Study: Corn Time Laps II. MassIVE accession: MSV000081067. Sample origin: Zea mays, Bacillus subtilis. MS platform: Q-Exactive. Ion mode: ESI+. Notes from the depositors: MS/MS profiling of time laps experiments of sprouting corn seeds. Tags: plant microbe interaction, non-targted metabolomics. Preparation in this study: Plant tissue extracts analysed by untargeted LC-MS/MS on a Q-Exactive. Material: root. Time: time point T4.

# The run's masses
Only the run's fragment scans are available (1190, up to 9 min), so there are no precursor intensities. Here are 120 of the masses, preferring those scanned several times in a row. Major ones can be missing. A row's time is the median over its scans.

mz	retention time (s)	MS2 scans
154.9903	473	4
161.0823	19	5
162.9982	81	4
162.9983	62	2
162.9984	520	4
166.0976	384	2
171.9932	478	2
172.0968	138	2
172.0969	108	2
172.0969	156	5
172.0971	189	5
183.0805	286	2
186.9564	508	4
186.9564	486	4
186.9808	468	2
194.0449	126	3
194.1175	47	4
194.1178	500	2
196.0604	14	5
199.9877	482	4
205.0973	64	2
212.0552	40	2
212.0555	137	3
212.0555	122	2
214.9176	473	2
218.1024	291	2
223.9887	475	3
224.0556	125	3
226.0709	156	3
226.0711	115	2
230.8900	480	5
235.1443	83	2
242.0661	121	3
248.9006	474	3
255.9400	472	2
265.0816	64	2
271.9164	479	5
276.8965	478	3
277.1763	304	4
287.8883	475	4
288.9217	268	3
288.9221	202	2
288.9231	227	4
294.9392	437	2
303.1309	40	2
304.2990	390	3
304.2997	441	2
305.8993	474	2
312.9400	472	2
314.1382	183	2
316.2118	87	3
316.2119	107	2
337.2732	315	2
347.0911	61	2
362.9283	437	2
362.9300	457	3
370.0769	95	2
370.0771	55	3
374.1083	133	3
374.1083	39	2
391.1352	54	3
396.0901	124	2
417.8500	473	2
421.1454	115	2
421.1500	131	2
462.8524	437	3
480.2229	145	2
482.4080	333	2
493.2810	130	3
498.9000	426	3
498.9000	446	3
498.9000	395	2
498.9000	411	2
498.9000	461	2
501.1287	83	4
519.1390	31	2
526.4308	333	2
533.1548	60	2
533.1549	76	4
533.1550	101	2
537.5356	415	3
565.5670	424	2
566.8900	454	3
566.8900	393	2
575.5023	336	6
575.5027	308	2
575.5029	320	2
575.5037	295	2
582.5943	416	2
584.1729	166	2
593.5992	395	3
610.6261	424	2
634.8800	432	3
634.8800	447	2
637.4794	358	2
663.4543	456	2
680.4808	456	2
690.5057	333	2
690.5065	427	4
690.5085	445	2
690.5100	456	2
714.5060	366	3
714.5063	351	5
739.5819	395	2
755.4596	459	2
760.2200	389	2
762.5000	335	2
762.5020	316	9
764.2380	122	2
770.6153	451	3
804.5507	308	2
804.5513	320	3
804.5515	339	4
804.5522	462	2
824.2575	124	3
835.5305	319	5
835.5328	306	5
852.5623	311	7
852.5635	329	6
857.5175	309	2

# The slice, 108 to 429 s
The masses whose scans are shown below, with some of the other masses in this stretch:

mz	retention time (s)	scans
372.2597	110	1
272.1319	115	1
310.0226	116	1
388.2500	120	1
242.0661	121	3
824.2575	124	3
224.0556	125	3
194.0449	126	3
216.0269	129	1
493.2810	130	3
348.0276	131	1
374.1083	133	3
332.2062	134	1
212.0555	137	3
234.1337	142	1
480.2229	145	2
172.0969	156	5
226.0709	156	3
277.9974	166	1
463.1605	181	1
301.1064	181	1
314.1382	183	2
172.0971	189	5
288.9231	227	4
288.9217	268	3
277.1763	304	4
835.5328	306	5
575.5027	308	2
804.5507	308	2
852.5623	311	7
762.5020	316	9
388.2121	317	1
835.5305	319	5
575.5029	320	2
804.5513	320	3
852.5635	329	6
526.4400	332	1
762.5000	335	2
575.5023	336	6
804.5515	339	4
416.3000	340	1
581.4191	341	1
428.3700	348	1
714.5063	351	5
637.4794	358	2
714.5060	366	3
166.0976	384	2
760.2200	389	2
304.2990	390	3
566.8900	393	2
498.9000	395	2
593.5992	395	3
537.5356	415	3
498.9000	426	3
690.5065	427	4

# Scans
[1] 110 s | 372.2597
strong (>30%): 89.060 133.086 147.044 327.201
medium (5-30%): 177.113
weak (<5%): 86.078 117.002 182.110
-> Likely formula C16H34O8 ([M+NH4]+, ion C16H38NO8+). (p = 0.77). Likely class: Organooxygen compounds.
Assigned peaks:
- 327.201: C14H31O8+
- 177.113: C8H17O4+
- 147.044: C9H7O2+
- 133.086: C6H13O3+
- 89.060: C4H9O2+
Chance of each structure for C16H34O8 [M+NH4]+:
- CCOCCOCCOCCOCCOCCOCCOCCO, p=0.48
- none of these, p=0.52

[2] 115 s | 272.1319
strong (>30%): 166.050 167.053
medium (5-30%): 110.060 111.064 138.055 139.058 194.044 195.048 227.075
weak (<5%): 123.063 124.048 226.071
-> Tentative formulas, best first: C13H22NO3S+ 0.83. Top candidate: [M+H]+ of C13H21NO3S. Under C13H22NO3S+: fragments: 227.075 C11H15O3S+, 195.048 C10H11O2S+, 167.053 C9H11OS+, 166.050 C8H8NO3+, 139.058 C8H11S+, 138.055 C7H8NO2+, 110.060 C6H8NO+. Precursor loses C2H7N to 227.075.

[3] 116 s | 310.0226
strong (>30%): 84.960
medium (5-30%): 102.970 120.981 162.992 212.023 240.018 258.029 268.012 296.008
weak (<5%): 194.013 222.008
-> Tentative formulas, best first: C11H14KNO5P+ 0.14.

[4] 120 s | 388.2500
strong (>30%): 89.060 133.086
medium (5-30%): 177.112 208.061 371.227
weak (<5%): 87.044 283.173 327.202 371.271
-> Tentative formulas, best first: C20H38NO4S+ 0.29. Low-mass fragments fit 89.060 C4H9O2+. Commonly read as 89.060 (polyethylene glycol unit), though other structures fit.

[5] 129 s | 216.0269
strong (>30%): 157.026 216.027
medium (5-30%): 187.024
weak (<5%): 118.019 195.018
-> Best ion formula, uncertain: C9H7NNaO4+. (p = 0.52).
Assigned peaks:
- 216.027: C9H7NNaO4+ (precursor)
- 187.024: C8H6NNaO3+•
- 157.026: C8H6NaO2+

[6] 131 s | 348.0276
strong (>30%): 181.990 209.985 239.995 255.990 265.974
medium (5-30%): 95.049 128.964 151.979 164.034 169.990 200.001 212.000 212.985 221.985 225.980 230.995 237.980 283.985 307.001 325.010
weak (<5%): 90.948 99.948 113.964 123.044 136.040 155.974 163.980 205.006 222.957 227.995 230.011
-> Tentative formulas, best first: C14H10N3O6S+ 0.15.

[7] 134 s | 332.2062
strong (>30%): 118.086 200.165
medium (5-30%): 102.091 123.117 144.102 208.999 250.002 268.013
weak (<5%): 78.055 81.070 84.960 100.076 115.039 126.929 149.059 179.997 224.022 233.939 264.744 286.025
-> Best ion formula, uncertain: C16H30NO6+. (p = 0.68).
Assigned peaks:
- 200.165: C11H22NO2+
- 144.102: C7H14NO2+
- 123.117: C9H15+
- 118.086: C5H12NO2+
- 115.039: C5H7O3+
- 102.091: C5H12NO+

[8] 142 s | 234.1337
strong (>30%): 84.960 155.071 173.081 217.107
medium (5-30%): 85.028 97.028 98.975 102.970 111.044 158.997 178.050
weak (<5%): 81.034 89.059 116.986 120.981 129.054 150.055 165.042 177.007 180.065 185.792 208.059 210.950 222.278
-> Tentatively Lactone G (AA-DEG), O=C1CCCCC(=O)OCCOCCO1 (C10H16O5, [M+NH4]+). (p = 0.57).
Assigned peaks:
- 217.107: C10H17O5+
- 173.081: C8H13O4+
- 155.071: C8H11O3+
- 129.054: C6H9O3+
- 111.044: C6H7O2+
- 97.028: C5H5O2+
- 85.028: C4H5O2+
Chance of each structure for C10H16O5 [M+NH4]+:
- Lactone G (AA-DEG), O=C1CCCCC(=O)OCCOCCO1, p=0.57
- none of these, p=0.43

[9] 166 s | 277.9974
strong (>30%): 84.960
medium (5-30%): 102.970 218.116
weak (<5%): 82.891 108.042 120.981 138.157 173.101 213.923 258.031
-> Reads as inorganic or metal-containing ion. This scan alone may not settle the call. (p = 0.74)

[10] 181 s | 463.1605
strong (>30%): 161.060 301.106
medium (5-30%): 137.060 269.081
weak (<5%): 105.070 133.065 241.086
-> Best ion formula, uncertain: C23H27O10+. (p = 0.87).
Assigned peaks:
- 301.106: C17H17O5+
- 269.081: C16H13O4+
- 241.086: C15H13O3+
- 161.060: C10H9O2+
- 137.060: C8H9O2+
- 133.065: C9H9O+

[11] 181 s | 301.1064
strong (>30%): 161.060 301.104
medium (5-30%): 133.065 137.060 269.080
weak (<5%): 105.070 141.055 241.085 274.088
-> Tentative formulas, best first: C17H17O5+ 0.84. Top candidate: [M+H]+ of C17H16O5. Under C17H17O5+: fragments: 269.080 C16H13O4+, 161.060 C10H9O2+, 137.060 C8H9O2+, 133.065 C9H9O+, 105.070 C8H9+. Precursor loses CH4O to 269.080.

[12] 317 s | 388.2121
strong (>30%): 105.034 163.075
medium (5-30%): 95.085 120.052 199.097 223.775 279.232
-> Best ion formula, uncertain: C22H30NO5+. (p = 0.74).
Assigned peaks:
- 199.097: C10H15O4+
- 163.075: C10H11O2+
- 105.034: C7H5O+
- 95.085: C7H11+

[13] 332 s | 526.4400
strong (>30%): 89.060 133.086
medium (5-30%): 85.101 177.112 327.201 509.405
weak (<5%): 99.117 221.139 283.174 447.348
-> Low-mass fragments fit 89.060 C4H9O2+, 85.101 C6H13+. Commonly read as 89.060 (polyethylene glycol unit), though other structures fit.

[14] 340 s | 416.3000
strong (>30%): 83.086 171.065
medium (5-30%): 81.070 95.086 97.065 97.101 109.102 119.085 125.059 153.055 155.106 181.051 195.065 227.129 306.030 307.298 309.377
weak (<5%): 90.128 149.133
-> Best ion formula, uncertain: C22H42NO6+. (p = 0.66).
Assigned peaks:
- 307.298: C21H39O+
- 227.129: C12H19O4+
- 195.065: C10H11O4+
- 181.051: C9H9O4+
- 171.065: C8H11O4+
- 155.106: C9H15O2+
- 153.055: C8H9O3+
- 149.133: C11H17+
- 125.059: C7H9O2+
- 119.085: C9H11+
- 109.102: C8H13+
- 97.101: C7H13+
- 97.065: C6H9O+
- 95.086: C7H11+
- 83.086: C6H11+
- 81.070: C6H9+

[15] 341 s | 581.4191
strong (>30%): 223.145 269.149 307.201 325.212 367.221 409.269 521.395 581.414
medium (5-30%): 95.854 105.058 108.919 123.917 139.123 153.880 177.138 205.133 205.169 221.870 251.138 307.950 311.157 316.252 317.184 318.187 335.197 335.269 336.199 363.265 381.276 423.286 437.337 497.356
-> Tentative formulas, best first: C32H57N2O7+ 0.09. Low-mass fragments fit 139.123 C8H15N2+.

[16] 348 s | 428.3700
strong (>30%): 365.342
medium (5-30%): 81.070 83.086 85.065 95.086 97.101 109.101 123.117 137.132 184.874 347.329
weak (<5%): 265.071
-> Low-mass fragments fit 137.132 C10H17+, 123.117 C9H15+, 109.101 C8H13+, 97.101 C7H13+, 95.086 C7H11+, 83.086 C6H11+, 81.070 C6H9+.

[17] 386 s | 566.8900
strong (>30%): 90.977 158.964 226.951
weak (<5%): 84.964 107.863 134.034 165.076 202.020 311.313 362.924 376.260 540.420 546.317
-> Reads as salt cluster ion. (p = 0.80)

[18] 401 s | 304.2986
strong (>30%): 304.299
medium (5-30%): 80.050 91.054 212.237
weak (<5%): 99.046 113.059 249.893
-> [M]+ of C21H38N; a weak lead is Benzododecinium, CCCCCCCCCCCC[N+](C)(C)Cc1ccccc1 or something close to it. (p = 0.67).
Assigned peaks:
- 304.299: C21H38N+ (precursor)
- 212.237: C14H30N+
- 91.054: C7H7+
- 80.050: C5H6N+

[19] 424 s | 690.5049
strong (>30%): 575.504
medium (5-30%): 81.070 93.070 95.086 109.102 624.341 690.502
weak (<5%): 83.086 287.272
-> The ion is C37H73NO8P+. (p = 0.94). Likely class: Glycerophospholipids. This scan alone may not settle the call.
Assigned peaks:
- 690.502: C37H73NO8P+ (precursor)
- 287.272: C21H35+
- 109.102: C8H13+
- 95.086: C7H11+
- 93.070: C7H9+
- 83.086: C6H11+
- 81.070: C6H9+

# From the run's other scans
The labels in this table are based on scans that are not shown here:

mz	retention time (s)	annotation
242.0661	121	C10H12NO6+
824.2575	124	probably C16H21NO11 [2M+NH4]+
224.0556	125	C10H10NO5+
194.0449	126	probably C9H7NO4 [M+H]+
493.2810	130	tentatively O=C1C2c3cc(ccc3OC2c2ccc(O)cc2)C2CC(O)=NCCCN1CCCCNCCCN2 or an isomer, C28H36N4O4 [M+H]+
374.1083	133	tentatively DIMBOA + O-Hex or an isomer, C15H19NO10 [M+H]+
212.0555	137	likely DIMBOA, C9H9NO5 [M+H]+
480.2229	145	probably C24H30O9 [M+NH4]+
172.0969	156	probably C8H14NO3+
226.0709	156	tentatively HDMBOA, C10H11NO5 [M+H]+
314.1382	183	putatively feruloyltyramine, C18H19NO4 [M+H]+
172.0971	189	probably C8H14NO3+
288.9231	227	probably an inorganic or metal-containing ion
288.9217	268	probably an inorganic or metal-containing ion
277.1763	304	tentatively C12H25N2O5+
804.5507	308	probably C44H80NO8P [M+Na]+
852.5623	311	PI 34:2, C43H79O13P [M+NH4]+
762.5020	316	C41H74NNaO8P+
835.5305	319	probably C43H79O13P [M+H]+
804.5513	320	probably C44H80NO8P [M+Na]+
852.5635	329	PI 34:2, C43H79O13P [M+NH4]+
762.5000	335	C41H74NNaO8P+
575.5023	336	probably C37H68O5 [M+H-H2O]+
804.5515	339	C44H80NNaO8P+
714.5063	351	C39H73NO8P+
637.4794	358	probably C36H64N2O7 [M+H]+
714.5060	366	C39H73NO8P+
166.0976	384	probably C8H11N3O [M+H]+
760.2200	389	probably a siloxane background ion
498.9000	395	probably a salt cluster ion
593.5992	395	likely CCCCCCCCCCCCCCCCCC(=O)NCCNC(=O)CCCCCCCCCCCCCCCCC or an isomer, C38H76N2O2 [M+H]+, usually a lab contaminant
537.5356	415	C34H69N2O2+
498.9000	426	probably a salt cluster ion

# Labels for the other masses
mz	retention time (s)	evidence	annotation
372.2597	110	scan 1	probably C16H34O8 [M+NH4]+
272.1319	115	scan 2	unknown
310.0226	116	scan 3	unknown
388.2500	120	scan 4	unknown
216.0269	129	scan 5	tentatively C9H7NNaO4+
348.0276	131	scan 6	unknown
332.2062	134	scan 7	tentatively C16H30NO6+
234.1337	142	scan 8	tentatively Lactone G (AA-DEG), C10H16O5 [M+NH4]+, usually a lab contaminant
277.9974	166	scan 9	probably an inorganic or metal-containing ion
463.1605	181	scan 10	tentatively C23H27O10+
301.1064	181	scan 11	unknown
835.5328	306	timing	probably [M+H]+ of the molecule that gives 852.5623 (PI 34:2)
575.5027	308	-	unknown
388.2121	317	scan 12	tentatively C22H30NO5+
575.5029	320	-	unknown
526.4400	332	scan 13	unknown
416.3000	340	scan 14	tentatively C22H42NO6+
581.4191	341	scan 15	unknown
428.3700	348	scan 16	unknown
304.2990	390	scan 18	tentatively Benzododecinium or an isomer, C21H38N [M]+, usually a lab contaminant
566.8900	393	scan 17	probably a salt cluster ion
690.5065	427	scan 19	probably C37H73NO8P+

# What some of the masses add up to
- At 311 s, 2 masses probably come from one molecule, PI 34:2 (C43H79O13P): 852.5623 [M+NH4]+ and 835.5328 [M+H]+.